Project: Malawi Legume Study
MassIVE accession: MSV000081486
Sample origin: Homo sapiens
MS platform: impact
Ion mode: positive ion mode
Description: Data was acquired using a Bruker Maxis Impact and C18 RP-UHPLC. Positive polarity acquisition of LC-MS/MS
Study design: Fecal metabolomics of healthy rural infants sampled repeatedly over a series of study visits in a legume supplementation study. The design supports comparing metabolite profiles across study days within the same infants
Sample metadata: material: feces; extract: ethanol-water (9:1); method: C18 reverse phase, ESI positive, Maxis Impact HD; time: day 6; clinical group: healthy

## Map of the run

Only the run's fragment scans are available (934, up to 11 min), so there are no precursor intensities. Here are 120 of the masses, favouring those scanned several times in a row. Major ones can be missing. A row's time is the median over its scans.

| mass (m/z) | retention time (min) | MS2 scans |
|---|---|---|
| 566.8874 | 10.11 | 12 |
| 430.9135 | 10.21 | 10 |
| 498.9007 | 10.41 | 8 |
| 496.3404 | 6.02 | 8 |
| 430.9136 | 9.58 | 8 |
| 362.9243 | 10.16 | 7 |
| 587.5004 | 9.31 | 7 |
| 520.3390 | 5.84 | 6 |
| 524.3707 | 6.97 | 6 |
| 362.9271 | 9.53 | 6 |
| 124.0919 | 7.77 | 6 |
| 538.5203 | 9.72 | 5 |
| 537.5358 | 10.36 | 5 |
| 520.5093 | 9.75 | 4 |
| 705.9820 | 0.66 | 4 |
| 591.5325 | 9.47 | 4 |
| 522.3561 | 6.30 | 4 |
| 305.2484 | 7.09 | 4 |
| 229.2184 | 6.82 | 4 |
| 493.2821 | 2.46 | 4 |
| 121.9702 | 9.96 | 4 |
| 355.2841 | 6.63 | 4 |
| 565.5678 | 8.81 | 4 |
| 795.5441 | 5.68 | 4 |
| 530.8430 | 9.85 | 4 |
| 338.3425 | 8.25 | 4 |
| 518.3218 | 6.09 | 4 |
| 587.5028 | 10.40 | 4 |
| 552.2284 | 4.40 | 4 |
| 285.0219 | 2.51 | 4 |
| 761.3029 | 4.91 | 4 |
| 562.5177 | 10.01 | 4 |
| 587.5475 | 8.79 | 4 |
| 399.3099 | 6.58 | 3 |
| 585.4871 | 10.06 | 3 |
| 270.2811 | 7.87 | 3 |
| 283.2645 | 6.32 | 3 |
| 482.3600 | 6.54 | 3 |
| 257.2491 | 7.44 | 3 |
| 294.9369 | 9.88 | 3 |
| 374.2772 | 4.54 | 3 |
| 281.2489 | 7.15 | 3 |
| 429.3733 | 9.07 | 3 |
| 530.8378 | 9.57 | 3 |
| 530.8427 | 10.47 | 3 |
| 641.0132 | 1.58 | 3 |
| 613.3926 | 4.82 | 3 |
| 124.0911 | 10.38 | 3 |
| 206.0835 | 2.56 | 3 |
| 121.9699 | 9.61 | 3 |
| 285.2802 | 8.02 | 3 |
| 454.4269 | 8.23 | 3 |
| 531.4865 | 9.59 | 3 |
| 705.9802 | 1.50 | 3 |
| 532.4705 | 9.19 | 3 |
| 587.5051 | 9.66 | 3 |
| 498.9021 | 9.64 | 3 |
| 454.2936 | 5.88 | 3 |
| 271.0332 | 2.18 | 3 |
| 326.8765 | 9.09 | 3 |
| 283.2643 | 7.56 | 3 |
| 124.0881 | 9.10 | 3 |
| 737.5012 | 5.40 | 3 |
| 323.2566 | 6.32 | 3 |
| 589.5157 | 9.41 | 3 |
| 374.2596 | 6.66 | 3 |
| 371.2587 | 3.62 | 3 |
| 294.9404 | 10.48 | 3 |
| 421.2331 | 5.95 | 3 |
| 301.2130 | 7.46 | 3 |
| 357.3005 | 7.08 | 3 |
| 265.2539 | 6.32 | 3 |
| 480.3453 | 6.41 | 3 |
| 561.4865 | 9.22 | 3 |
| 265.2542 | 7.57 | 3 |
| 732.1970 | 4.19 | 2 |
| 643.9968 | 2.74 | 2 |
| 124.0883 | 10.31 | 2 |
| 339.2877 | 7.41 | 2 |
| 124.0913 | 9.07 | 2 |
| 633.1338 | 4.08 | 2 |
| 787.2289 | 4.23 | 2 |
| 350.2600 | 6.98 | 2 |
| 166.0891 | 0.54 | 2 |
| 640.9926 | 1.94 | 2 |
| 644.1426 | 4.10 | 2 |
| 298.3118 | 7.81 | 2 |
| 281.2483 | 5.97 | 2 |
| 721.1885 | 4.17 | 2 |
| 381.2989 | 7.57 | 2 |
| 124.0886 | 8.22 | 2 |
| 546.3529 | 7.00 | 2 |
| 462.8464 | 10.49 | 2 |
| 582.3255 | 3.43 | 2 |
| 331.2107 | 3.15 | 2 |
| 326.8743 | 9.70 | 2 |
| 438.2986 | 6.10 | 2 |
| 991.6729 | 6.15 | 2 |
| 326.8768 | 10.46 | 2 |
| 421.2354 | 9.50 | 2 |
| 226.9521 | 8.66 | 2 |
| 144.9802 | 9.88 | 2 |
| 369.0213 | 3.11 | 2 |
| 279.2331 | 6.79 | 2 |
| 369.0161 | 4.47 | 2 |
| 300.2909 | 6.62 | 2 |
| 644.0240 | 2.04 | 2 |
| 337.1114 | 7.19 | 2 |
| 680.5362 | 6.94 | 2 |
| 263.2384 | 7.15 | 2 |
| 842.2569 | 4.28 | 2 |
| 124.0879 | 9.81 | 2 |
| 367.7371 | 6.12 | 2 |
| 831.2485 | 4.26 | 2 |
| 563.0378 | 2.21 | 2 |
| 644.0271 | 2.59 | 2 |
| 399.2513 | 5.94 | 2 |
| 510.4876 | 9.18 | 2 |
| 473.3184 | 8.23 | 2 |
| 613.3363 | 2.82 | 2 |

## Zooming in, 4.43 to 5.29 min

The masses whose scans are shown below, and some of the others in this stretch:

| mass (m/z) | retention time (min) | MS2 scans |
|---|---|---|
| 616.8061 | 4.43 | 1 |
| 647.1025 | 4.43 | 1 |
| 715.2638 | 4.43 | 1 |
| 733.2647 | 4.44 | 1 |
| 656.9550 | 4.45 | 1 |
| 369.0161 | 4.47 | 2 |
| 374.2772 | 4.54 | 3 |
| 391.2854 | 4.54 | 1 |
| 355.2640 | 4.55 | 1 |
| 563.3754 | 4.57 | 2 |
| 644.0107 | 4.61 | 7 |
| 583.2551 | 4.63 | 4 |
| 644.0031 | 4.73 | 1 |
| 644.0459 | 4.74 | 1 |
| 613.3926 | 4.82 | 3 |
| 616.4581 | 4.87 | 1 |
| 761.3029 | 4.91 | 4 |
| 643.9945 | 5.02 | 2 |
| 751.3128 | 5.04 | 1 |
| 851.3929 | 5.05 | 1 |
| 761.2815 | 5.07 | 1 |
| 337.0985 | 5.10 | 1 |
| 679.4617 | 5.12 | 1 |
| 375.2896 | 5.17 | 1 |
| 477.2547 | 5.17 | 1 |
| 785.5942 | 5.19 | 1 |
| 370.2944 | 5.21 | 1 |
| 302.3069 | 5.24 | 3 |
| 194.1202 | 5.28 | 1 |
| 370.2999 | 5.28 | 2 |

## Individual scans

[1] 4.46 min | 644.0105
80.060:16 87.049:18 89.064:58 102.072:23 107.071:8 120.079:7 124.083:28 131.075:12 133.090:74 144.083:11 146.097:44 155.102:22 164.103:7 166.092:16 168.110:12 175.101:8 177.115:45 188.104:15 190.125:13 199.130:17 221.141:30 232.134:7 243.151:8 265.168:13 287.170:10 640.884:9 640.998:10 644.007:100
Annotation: By mass alone: 146.097 C10H12N+, 107.071 C4H11O3+. No formula scored well. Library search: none.

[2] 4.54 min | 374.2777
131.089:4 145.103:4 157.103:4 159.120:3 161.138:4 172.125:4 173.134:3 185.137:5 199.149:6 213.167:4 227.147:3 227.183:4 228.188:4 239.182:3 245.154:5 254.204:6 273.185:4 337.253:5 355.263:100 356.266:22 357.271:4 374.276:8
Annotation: Ranked ion formulas (unconfirmed): C22H36N3O2+, score 0.17. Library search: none.

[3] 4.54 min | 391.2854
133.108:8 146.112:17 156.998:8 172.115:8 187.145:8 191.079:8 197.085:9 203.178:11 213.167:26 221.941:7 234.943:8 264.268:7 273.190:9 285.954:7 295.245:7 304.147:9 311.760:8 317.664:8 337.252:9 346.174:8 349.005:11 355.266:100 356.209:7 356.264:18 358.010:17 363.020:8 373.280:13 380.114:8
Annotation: The ion is C24H39O4+.

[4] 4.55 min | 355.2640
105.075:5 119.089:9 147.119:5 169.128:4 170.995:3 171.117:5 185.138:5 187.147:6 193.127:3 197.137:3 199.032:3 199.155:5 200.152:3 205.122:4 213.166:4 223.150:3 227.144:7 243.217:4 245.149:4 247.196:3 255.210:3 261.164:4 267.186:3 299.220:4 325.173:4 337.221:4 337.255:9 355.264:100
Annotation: Ion formula probably C24H35O2+.

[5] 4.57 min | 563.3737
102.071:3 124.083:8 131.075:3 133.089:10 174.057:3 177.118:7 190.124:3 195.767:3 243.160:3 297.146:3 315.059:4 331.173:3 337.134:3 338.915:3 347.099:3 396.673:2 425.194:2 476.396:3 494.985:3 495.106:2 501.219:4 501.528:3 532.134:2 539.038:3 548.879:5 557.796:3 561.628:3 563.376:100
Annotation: The ion is C27H56NaO10+. This ion alone may not settle the call.

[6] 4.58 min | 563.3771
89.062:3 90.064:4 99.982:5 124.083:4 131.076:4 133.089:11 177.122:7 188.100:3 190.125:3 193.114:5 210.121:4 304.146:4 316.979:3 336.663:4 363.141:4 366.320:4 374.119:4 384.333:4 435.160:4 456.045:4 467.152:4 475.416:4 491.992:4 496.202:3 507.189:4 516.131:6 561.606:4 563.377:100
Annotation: The ion is C27H56NaO10+. This ion alone may not settle the call.

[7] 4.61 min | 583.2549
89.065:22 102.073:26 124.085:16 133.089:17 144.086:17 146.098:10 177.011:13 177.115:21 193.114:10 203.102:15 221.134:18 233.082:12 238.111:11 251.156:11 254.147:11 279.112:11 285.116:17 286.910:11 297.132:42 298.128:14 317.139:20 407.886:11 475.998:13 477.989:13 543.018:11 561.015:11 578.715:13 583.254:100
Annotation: Ion formula probably C33H35N4O6+. This scan alone may not settle the call. (p = 0.81).
Fragment ions:
m/z 146.098 C10H12N+
m/z 203.102 C8H15N2O4+
m/z 221.134 C17H17+
m/z 251.156 C17H19N2+
m/z 279.112 C17H15N2O2+
m/z 298.128 C14H20NO6+

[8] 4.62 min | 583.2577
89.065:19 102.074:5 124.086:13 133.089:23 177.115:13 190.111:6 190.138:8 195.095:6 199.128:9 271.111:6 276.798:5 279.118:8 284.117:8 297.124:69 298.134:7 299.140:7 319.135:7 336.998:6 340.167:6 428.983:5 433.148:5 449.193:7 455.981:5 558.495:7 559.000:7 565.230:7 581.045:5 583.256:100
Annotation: Ion formula probably C33H35N4O6+. This scan alone may not settle the call. (p = 0.82).
Fragment ions:
m/z 124.086 C6H10N3+
m/z 271.111 C20H15O+
m/z 279.118 C22H15+
m/z 284.117 C19H14N3+
m/z 297.124 C17H17N2O3+
m/z 298.134 C20H16N3+
m/z 299.140 C17H19N2O3+
m/z 449.193 C27H29O6+ loss of C6H6N4
m/z 583.256 C33H35N4O6+ precursor

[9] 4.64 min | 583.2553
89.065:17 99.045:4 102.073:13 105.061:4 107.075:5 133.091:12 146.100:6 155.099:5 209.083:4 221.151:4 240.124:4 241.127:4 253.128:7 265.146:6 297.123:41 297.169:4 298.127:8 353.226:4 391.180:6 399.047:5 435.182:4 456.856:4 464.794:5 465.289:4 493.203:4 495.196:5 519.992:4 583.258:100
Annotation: Ion formula probably C33H35N4O6+.

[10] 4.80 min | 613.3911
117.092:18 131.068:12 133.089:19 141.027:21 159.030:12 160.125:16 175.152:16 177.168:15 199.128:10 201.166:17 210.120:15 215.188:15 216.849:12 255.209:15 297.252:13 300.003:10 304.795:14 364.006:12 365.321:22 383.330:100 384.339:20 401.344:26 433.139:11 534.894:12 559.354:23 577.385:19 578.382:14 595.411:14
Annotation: The ion is C33H57O10+. This scan alone may not settle the call. Some main peaks are unassigned, so the spectrum may be mixed.

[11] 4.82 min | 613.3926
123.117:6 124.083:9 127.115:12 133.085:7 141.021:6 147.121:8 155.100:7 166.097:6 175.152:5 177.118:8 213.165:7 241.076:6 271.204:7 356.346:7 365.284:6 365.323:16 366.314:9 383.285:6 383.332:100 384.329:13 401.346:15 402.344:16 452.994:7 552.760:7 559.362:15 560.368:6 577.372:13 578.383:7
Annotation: Ion formula probably C33H57O10+. (p = 0.58). Likely class: Steroids and steroid derivatives.
Structure candidates for C33H56O10 [M+H]+, most likely first:
cholestane-3,7,12,25-tetrol-3-glucuronide, CC(CCCC(C)(C)O)C1CCC2C3C(O)CC4CC(OC5OC(C(=O)O)C(O)C(O)C5O)CCC4(C)C3CC(O)C12C 0.14
something else 0.86
Fragment ions:
m/z 123.117 C9H15+
m/z 133.085 C6H13O3+
m/z 213.165 C16H21+
m/z 271.204 C19H27O+
m/z 383.332 C27H43O+
m/z 559.362 C33H51O7+ loss of 3 H2O
m/z 577.372 C33H53O8+ loss of 2 H2O

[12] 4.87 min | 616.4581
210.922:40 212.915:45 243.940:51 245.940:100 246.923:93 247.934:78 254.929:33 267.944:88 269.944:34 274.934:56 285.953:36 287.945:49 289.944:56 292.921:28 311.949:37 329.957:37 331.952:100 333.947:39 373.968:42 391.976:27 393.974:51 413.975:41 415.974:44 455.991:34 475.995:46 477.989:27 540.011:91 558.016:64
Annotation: Ion formula probably C30H66NO11+. This scan alone may not settle the call. Some main peaks are unassigned, so the spectrum may be mixed.

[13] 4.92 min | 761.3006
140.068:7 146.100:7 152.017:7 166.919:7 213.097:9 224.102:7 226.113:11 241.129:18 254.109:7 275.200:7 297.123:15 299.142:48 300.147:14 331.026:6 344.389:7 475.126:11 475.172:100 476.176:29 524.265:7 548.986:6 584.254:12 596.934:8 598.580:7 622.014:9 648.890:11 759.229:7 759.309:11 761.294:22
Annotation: Ion formula probably C39H45N4O12+. (p = 0.59).
Structure candidates for C39H44N4O12 [M+H]+, most likely first:
Bilirubin glucuronide, C=CC1=C(C)C(=Cc2[nH]c(Cc3[nH]c(C=C4NC(=O)C(C)=C4C=C)c(C)c3CCC(=O)O)c(CCC(=O)OC3OC(C(=O)O)C(O)C(O)C3O)c2C)NC1=O 0.21
mono(glucosyluronic acid)bilirubin, C=CC1=C(C)C(=Cc2[nH]c(Cc3[nH]c(C=C4NC(=O)C(C)=C4C=C)c(C)c3CCC(=O)OC3OC(C(=O)O)C(O)C(O)C3O)c(CCC(=O)O)c2C)NC1=O 0.07
C=CC1=C(C)C(=CC2=NC(Cc3[nH]c(C=C4NC(=O)C(C)=C4C=C)c(C)c3CCC(=O)OC3OC(C(=O)O)C(O)C(O)C3O)C(CCC(=O)O)=C2C)NC1=O 0.05
C=CC1=C(C)C(=Cc2[nH]c(Cc3[nH]c(C=C4NC(=O)C(C)=C4C=C)c(C)c3CCC(=O)O)c(CCC(=O)OC3C(O)OC(C(=O)O)C(O)C3O)c2C)NC1=O 0.04
something else 0.63
Fragment ions:
m/z 224.102 C10H14N3O3+
m/z 275.200 C18H27O2+
m/z 297.123 C17H17N2O3+
m/z 299.142 C22H19O+
m/z 761.294 C39H45N4O12+ precursor

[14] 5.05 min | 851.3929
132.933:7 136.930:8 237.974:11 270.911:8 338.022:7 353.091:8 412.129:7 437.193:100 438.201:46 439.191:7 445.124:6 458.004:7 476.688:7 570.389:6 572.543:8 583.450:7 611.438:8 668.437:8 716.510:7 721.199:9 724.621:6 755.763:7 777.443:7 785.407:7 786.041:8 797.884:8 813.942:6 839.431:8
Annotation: Ion formula probably C48H60NaO12+. This scan alone may not settle the call. (p = 0.77)

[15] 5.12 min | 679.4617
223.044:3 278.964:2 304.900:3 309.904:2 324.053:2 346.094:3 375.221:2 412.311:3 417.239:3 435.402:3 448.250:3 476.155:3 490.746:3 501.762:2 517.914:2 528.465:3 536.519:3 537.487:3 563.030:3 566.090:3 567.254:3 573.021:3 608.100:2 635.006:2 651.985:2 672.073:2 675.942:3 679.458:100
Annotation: Ion formula probably C33H68NaO12+. This ion alone may not settle the call.

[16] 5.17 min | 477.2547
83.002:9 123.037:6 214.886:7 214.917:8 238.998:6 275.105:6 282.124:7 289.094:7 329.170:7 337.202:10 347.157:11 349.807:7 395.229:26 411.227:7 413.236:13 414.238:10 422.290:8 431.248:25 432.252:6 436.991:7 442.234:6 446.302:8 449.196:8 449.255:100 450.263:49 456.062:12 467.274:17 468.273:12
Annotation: Losses from the precursor: CH2O2 to 431.248, CH2O2 + H2O to 413.236. No formula scored well. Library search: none.

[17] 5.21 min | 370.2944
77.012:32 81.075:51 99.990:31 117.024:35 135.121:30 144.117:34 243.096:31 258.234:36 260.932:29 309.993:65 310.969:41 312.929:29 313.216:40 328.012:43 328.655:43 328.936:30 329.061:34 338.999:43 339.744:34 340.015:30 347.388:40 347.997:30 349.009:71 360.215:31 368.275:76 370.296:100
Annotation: The ion is C21H40NO4+. This scan alone may not settle the call. Some main peaks are unassigned, so the spectrum may be mixed.

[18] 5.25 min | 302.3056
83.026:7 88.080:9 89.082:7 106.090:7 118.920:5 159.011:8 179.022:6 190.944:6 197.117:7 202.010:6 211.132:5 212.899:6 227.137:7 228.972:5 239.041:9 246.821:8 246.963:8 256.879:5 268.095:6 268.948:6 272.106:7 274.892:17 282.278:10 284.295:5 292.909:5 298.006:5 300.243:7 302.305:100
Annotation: The ion is C18H40NO2+.

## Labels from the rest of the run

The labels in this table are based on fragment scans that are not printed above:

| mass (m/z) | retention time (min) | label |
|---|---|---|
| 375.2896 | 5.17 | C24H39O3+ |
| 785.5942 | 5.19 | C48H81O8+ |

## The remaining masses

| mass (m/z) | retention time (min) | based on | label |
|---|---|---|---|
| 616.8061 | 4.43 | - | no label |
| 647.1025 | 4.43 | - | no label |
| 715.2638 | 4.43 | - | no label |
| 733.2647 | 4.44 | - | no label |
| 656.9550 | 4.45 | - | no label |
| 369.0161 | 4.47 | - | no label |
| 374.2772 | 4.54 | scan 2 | no label |
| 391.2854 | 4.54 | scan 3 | probably C24H39O4+ |
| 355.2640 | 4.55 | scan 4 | tentatively C24H35O2+ |
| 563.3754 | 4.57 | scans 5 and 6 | probably C27H56NaO10+ |
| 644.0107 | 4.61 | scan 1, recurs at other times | no label (perhaps background, or a peak's tail) |
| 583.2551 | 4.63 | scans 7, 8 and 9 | tentatively C33H35N4O6+ |
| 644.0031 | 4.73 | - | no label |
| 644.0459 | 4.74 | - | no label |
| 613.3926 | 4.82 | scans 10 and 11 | probably C33H57O10+ (the spectrum may be mixed) |
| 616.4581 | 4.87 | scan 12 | tentatively C30H66NO11+ (the spectrum may be mixed) |
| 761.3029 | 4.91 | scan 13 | tentatively C39H45N4O12+ |
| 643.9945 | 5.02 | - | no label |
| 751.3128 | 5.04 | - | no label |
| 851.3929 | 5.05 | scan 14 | tentatively C48H60NaO12+ |
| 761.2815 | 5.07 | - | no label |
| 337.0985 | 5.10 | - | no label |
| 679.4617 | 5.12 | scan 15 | tentatively C33H68NaO12+ |
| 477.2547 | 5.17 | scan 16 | no label |
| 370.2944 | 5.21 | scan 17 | probably C21H40NO4+ (the spectrum may be mixed) |
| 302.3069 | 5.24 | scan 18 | probably C18H40NO2+ |
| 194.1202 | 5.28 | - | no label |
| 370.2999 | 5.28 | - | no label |